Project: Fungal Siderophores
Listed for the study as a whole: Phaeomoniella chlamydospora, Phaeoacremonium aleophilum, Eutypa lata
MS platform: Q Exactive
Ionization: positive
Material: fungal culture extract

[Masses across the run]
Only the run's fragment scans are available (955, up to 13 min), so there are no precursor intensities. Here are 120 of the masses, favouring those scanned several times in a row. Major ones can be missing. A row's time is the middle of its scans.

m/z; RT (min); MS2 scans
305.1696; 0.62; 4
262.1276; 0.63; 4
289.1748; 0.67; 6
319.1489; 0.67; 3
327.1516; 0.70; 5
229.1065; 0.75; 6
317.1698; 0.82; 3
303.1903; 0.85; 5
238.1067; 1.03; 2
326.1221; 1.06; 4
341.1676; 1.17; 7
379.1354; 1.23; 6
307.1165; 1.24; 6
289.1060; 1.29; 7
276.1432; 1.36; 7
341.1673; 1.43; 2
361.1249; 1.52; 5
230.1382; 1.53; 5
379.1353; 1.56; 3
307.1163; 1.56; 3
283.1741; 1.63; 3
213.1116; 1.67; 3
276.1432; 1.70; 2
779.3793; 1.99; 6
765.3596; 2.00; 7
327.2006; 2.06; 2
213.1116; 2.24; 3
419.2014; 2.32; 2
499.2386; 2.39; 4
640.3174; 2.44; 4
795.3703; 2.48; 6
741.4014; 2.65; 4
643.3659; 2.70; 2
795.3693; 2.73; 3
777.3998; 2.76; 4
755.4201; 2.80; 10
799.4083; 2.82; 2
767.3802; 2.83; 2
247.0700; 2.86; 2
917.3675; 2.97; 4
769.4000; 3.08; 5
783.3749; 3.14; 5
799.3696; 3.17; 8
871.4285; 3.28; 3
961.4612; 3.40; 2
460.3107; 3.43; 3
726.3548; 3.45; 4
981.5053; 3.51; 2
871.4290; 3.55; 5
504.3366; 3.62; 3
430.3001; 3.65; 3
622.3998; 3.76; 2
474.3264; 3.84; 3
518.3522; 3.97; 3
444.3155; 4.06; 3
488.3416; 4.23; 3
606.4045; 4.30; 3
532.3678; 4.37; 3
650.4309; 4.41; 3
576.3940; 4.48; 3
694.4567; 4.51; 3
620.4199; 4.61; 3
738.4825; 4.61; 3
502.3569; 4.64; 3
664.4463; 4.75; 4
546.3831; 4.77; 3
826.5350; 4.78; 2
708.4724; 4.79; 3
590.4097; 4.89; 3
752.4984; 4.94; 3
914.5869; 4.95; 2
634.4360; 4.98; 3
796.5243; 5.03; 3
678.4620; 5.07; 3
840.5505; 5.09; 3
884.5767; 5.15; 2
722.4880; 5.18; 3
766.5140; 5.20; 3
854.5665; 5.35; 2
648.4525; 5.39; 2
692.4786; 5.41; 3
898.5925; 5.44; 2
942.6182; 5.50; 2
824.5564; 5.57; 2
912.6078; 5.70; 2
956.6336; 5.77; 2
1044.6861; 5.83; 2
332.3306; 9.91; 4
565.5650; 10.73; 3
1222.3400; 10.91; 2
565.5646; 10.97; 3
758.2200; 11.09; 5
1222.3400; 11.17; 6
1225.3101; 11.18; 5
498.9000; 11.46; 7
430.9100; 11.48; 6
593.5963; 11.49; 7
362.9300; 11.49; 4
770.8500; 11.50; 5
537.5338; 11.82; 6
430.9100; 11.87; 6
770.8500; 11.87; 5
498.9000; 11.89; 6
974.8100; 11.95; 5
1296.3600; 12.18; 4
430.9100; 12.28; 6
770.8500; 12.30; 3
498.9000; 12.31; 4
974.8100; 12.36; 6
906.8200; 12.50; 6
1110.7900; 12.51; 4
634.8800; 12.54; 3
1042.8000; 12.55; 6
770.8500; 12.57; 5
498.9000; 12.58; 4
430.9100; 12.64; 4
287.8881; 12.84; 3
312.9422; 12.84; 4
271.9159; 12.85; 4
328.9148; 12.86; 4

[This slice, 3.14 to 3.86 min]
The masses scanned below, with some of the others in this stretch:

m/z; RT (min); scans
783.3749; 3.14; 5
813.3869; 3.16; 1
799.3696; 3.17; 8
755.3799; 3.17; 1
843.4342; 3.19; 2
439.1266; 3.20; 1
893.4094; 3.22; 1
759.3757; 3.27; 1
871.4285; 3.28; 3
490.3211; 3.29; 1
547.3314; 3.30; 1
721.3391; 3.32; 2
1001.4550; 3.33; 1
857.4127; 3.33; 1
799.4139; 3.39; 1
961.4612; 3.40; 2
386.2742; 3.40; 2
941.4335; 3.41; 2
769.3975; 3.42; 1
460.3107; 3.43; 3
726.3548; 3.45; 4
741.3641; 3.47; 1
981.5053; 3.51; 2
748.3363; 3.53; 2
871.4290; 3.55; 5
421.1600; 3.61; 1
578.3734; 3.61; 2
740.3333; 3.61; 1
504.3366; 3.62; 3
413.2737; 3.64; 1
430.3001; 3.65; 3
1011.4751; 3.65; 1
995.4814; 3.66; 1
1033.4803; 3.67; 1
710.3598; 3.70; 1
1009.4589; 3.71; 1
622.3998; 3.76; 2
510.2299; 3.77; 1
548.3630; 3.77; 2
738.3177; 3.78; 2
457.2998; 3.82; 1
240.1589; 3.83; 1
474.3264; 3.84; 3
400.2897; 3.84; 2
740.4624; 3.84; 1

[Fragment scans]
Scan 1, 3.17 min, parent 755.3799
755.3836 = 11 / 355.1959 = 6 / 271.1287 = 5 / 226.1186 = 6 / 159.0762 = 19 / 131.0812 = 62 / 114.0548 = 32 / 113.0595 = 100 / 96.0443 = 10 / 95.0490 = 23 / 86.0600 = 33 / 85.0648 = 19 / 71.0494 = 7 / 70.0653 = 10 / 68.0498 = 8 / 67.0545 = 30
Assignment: Ion formula C34H55N6O13+; adduct and structure open. Confidence 0.98.
Assigned peaks: 755.3836 C34H55N6O13+ (precursor); 226.1186 C10H16N3O3+; 159.0762 C6H11N2O3+; 131.0812 C5H11N2O2+; 114.0548 C5H8NO2+; 113.0595 C6H9O2+; 96.0443 C5H6NO+; 95.0490 C6H7O+; 86.0600 C4H8NO+; 85.0648 C5H9O+; 71.0494 C4H7O+; 70.0653 C4H8N+; 68.0498 C4H6N+; 67.0545 C5H7+

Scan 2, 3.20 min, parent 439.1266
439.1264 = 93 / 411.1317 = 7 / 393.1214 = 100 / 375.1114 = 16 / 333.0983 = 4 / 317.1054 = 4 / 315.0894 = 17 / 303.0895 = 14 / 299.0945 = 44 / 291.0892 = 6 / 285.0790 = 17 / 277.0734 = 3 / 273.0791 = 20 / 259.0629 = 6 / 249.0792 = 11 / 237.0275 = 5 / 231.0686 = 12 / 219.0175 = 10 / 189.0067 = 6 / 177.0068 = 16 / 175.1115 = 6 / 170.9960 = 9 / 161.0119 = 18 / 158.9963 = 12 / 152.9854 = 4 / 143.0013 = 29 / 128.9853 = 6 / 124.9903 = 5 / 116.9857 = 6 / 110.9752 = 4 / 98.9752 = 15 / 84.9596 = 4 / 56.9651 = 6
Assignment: Precursor loses CH2O2 to 393.1214, CH2O2 + H2O to 375.1114. Ranked ion formulas (unconfirmed): C17H29O9P2+ 0.31; C18H23N4O7S+ 0.11.

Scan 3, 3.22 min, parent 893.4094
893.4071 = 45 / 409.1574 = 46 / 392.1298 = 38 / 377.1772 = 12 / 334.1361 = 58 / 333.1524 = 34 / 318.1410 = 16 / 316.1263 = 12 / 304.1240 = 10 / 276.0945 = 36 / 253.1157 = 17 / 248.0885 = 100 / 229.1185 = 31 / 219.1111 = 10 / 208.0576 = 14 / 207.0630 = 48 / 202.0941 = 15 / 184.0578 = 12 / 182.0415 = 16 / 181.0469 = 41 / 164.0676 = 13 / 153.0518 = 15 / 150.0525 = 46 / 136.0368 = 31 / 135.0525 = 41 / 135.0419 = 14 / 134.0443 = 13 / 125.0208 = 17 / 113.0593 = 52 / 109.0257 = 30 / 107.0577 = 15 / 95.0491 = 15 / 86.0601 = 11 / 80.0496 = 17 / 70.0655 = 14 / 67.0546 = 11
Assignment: Low-mass fragments fit 113.0593 C6H9O2+, 95.0491 C6H7O+, 86.0601 C4H8NO+, 80.0496 C5H6N+, 70.0655 C4H8N+, 67.0546 C5H7+.

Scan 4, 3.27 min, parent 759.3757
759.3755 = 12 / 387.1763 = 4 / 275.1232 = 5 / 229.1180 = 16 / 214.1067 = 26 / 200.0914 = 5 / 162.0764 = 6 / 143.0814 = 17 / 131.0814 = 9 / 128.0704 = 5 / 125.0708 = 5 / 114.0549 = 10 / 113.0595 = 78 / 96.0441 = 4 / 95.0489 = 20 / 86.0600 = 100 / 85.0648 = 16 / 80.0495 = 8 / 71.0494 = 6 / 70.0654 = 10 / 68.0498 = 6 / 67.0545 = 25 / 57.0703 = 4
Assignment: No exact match. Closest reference: desferricoprogen B, CC(=CC(=O)N(O)CCCC(N)C(=O)OCCC(C)=CC(=O)N(O)CCCC1NC(=O)C(CCCN(O)C(=O)C=C(C)CCO)NC1=O)CCO ([M+H]+ 727.3872), shifted by +31.9898 (+O2). (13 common, 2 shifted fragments) Formula C33H54N6O14, [M+H]+. Reads as two more oxygens. Treat the relationship as a lead only.
Assigned peaks: 759.3755 C33H55N6O14+ (precursor); 275.1232 C11H19N2O6+; 131.0814 C5H11N2O2+; 114.0549 C5H8NO2+; 113.0595 C6H9O2+; 96.0441 C5H6NO+; 95.0489 C6H7O+; 86.0600 C4H8NO+; 85.0648 C5H9O+; 71.0494 C4H7O+; 70.0654 C4H8N+; 68.0498 C4H6N+; 67.0545 C5H7+; 57.0703 C4H9+

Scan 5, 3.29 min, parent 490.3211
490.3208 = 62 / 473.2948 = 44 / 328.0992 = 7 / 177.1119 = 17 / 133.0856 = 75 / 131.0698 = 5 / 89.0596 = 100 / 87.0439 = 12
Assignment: Likely formula C21H44O11 ([M+NH4]+, ion C21H48NO11+). Confidence 0.96.
Assigned peaks: 490.3208 C21H48NO11+ (precursor); 473.2948 C21H45O11+ (NH3 lost); 177.1119 C8H17O4+; 133.0856 C6H13O3+; 131.0698 C6H11O3+; 89.0596 C4H9O2+; 87.0439 C4H7O2+

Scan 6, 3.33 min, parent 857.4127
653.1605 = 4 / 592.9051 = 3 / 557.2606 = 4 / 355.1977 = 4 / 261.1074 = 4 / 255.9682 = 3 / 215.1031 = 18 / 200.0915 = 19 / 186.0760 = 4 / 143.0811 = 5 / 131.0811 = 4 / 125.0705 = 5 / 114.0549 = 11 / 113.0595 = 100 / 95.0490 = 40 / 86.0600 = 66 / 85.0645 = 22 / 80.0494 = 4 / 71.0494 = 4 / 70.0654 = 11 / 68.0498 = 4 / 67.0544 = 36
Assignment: Low-mass fragments fit 114.0549 C5H8NO2+, 113.0595 C6H9O2+, 95.0490 C6H7O+, 86.0600 C4H8NO+, 85.0645 C5H9O+, 70.0654 C4H8N+, 67.0544 C5H7+.

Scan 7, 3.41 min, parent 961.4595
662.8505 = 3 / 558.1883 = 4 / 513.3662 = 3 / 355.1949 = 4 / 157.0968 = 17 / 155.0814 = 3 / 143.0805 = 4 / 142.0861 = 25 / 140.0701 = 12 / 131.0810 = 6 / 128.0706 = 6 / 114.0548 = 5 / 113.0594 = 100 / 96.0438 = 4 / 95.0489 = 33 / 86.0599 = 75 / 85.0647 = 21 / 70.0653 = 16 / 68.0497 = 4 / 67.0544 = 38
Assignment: Low-mass fragments fit 157.0968 C7H13N2O2+, 142.0861 C7H12NO2+, 131.0810 C5H11N2O2+, 128.0706 C6H10NO2+, 113.0594 C6H9O2+, 95.0489 C6H7O+, 86.0599 C4H8NO+, 85.0647 C5H9O+, 70.0653 C4H8N+, 67.0544 C5H7+.

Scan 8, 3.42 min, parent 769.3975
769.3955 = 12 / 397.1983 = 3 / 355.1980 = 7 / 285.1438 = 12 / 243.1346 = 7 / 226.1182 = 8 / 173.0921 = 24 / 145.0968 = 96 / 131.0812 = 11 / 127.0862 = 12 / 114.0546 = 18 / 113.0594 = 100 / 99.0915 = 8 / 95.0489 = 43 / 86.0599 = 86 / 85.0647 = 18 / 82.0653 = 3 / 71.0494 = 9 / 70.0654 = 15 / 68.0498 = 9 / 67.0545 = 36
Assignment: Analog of desferricoprogen B (CC(=CC(=O)N(O)CCCC(N)C(=O)OCCC(C)=CC(=O)N(O)CCCC1NC(=O)C(CCCN(O)C(=O)C=C(C)CCO)NC1=O)CCO); mass difference +42.0106, +C2H2O. (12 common, 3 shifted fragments) So [M+H]+ of C35H56N6O13. The scaffold is a hypothesis.
Assigned peaks: 769.3955 C35H57N6O13+ (precursor); 397.1983 C20H25N6O3+; 355.1980 C16H27N4O5+; 285.1438 C13H21N2O5+; 226.1182 C10H16N3O3+; 173.0921 C7H13N2O3+; 131.0812 C5H11N2O2+; 127.0862 C6H11N2O+; 114.0546 C5H8NO2+; 113.0594 C6H9O2+; 95.0489 C6H7O+; 86.0599 C4H8NO+; 85.0647 C5H9O+; 71.0494 C4H7O+; 70.0654 C4H8N+; 68.0498 C4H6N+; 67.0545 C5H7+

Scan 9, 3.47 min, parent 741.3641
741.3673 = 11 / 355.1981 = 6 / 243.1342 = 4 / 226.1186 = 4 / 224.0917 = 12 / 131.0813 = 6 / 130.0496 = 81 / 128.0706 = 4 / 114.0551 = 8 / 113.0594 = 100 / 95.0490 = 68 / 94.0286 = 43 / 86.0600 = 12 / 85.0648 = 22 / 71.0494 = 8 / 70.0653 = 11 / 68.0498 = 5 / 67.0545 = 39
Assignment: Ion formula C33H53N6O13+; adduct and structure open. Confidence 0.99.
Assigned peaks: 741.3673 C33H53N6O13+ (precursor); 131.0813 C5H11N2O2+; 130.0496 C5H8NO3+; 128.0706 C6H10NO2+; 114.0551 C5H8NO2+; 113.0594 C6H9O2+; 95.0490 C6H7O+; 94.0286 C5H4NO+; 86.0600 C4H8NO+; 85.0648 C5H9O+; 71.0494 C4H7O+; 70.0653 C4H8N+; 68.0498 C4H6N+; 67.0545 C5H7+

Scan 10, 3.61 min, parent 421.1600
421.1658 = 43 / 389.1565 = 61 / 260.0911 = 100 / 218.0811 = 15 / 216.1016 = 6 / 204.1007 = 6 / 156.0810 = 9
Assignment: Ion formula probably C20H25N2O8+. Confidence 0.61.
Assigned peaks: 260.0911 C14H14NO4+; 218.0811 C12H12NO3+; 216.1016 C13H14NO2+; 204.1007 C12H14NO2+; 156.0810 C11H10N+

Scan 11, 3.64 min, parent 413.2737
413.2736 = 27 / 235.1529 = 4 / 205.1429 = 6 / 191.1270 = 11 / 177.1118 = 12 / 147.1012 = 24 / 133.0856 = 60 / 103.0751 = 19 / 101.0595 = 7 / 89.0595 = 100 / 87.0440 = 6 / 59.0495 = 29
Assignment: Likely formula C19H40O9 ([M+H]+, ion C19H41O9+). Confidence 0.91.
Assigned peaks: 413.2736 C19H41O9+ (precursor); 235.1529 C11H23O5+; 205.1429 C10H21O4+; 191.1270 C9H19O4+; 177.1118 C8H17O4+; 147.1012 C7H15O3+; 133.0856 C6H13O3+; 103.0751 C5H11O2+; 101.0595 C5H9O2+; 89.0595 C4H9O2+; 87.0440 C4H7O2+; 59.0495 C3H7O+

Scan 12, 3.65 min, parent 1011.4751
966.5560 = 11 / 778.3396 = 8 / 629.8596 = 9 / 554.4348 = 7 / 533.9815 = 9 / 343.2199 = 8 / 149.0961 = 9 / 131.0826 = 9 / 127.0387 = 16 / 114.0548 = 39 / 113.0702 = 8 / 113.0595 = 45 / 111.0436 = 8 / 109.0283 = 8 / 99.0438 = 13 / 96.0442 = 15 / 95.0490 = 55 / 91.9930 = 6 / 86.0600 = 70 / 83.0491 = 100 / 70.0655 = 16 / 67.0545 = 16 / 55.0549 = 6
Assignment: Low-mass fragments fit 149.0961 C10H13O+, 127.0387 C6H7O3+, 114.0548 C5H8NO2+, 113.0702 C5H9N2O+, 113.0595 C6H9O2+, 111.0436 C6H7O2+, 109.0283 C6H5O2+, 99.0438 C5H7O2+, 96.0442 C5H6NO+, 95.0490 C6H7O+, 86.0600 C4H8NO+, 83.0491 C5H7O+, 70.0655 C4H8N+, 67.0545 C5H7+.

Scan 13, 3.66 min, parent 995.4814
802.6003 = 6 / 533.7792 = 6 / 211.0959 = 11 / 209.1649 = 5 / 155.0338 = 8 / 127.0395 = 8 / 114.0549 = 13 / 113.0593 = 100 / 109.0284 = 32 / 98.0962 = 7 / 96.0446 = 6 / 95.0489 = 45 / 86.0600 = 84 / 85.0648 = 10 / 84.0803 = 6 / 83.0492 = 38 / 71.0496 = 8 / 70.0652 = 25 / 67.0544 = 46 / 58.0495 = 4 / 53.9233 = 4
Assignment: Low-mass fragments fit 155.0338 C7H7O4+, 114.0549 C5H8NO2+, 113.0593 C6H9O2+, 109.0284 C6H5O2+, 98.0962 C6H12N+, 96.0446 C5H6NO+, 95.0489 C6H7O+, 86.0600 C4H8NO+, 85.0648 C5H9O+, 84.0803 C5H10N+, 83.0492 C5H7O+, 71.0496 C4H7O+, 70.0652 C4H8N+, 67.0544 C5H7+.

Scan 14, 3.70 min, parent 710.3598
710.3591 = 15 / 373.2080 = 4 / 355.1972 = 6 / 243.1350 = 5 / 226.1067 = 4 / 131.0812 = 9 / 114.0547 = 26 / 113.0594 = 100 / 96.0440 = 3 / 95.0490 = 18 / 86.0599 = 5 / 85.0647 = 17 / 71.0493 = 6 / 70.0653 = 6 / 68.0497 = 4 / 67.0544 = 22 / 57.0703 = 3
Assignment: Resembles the [M+H]+ spectrum of desferricoprogen B (CC(=CC(=O)N(O)CCCC(N)C(=O)OCCC(C)=CC(=O)N(O)CCCC1NC(=O)C(CCCN(O)C(=O)C=C(C)CCO)NC1=O)CCO, m/z 727.3872); the precursor differs by -H3N. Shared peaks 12, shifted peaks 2. Ion formula C33H52N5O12+. Suggests ammonia lost, in the source or from an ammonium adduct. Treat the relationship as a lead only.
Assigned peaks: 710.3591 C33H52N5O12+ (precursor); 373.2080 C16H29N4O6+; 226.1067 C11H16NO4+; 131.0812 C5H11N2O2+; 114.0547 C5H8NO2+; 113.0594 C6H9O2+; 96.0440 C5H6NO+; 95.0490 C6H7O+; 86.0599 C4H8NO+; 85.0647 C5H9O+; 71.0493 C4H7O+; 70.0653 C4H8N+; 68.0497 C4H6N+; 67.0544 C5H7+; 57.0703 C4H9+

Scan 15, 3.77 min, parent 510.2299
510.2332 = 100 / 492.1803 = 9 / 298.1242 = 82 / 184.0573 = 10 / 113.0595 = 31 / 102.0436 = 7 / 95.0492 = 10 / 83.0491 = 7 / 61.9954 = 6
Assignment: Low-mass fragments fit 113.0595 C6H9O2+, 95.0492 C6H7O+, 83.0491 C5H7O+. Ranked ion formulas (unconfirmed): C23H37NNaO10+ 0.43.

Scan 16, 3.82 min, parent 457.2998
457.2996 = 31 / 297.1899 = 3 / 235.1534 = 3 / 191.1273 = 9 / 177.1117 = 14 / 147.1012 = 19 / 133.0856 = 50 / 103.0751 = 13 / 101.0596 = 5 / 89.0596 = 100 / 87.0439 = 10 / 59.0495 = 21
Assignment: Likely formula C21H44O10 ([M+H]+, ion C21H45O10+). Confidence 0.97.
Assigned peaks: 457.2996 C21H45O10+ (precursor); 191.1273 C9H19O4+; 177.1117 C8H17O4+; 147.1012 C7H15O3+; 133.0856 C6H13O3+; 103.0751 C5H11O2+; 101.0596 C5H9O2+; 89.0596 C4H9O2+; 87.0439 C4H7O2+; 59.0495 C3H7O+

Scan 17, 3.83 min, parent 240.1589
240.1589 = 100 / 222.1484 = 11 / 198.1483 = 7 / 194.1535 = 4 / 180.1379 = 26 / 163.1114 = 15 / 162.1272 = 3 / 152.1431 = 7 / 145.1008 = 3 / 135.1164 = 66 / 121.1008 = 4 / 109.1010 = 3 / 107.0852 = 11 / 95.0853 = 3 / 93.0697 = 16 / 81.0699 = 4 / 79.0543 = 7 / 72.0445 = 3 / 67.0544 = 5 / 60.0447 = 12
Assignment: Likely formula C13H21NO3 ([M+H]+, ion C13H22NO3+). Confidence 0.87.
Assigned peaks: 240.1589 C13H22NO3+ (precursor); 222.1484 C13H20NO2+ (H2O lost); 198.1483 C11H20NO2+ (C2H2O lost); 194.1535 C12H20NO+ (CH2O2 lost); 180.1379 C11H18NO+ (C2H4O2 lost); 163.1114 C11H15O+ (C2H7NO2 lost); 162.1272 C11H16N+ (C2H6O3 lost); 152.1431 C10H18N+ (C3H4O3 lost); 145.1008 C11H13+; 135.1164 C10H15+; 121.1008 C9H13+; 109.1010 C8H13+; 107.0852 C8H11+; 95.0853 C7H11+; 93.0697 C7H9+; 81.0699 C6H9+; 79.0543 C6H7+; 67.0544 C5H7+; 60.0447 C2H6NO+

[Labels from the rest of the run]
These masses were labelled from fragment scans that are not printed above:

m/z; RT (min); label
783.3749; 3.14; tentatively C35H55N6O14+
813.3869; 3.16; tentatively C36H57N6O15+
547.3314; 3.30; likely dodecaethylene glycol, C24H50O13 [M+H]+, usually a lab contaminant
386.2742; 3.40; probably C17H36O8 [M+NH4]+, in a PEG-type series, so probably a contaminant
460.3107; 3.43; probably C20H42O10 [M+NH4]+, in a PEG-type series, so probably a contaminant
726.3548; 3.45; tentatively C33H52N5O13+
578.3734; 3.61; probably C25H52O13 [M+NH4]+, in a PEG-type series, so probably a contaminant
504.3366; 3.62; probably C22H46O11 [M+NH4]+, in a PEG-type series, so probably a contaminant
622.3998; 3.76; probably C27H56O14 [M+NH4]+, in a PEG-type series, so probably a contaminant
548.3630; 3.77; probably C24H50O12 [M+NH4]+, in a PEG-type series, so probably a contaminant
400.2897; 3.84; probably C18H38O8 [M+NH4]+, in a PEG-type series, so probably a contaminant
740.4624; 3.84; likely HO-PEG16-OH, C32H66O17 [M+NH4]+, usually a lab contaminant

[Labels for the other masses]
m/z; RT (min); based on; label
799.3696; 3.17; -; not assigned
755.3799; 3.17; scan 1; C34H55N6O13+
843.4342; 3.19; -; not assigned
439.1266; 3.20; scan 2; not assigned
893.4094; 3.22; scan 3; not assigned
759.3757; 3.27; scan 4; probably C33H54N6O14 [M+H]+
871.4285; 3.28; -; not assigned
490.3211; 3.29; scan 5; probably C21H44O11 [M+NH4]+, in a PEG-type series, so probably a contaminant
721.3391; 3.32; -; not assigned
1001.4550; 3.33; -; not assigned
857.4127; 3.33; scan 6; not assigned
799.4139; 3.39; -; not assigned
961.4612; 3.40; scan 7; not assigned
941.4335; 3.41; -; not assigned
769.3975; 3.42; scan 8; probably C35H56N6O13 [M+H]+
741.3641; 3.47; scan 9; C33H53N6O13+
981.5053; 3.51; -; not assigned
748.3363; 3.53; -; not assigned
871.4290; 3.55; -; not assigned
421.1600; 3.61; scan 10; tentatively C20H25N2O8+
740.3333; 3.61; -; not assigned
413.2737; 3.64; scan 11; probably C19H40O9 [M+H]+, in a PEG-type series, so probably a contaminant
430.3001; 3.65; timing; probably [M+NH4]+ of the molecule that gives 413.2737 (C19H40O9), in a PEG-type series, so probably a contaminant
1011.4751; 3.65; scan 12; not assigned
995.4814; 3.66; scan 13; not assigned
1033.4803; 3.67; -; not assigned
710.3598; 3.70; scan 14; C33H52N5O12+
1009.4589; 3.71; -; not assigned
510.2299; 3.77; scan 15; not assigned
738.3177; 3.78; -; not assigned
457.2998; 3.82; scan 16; probably C21H44O10 [M+H]+, in a PEG-type series, so probably a contaminant
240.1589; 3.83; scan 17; probably C13H21NO3 [M+H]+
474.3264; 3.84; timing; probably [M+NH4]+ of the molecule that gives 457.2998 (C21H44O10), in a PEG-type series, so probably a contaminant

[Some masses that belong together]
- At 3.64 min, 2 masses probably come from one molecule, C19H40O9, in a PEG-type series, so probably a contaminant: 413.2737 [M+H]+ and 430.3001 [M+NH4]+.
- At 3.82 min, 2 masses probably come from one molecule, C21H44O10, in a PEG-type series, so probably a contaminant: 457.2998 [M+H]+ and 474.3264 [M+NH4]+.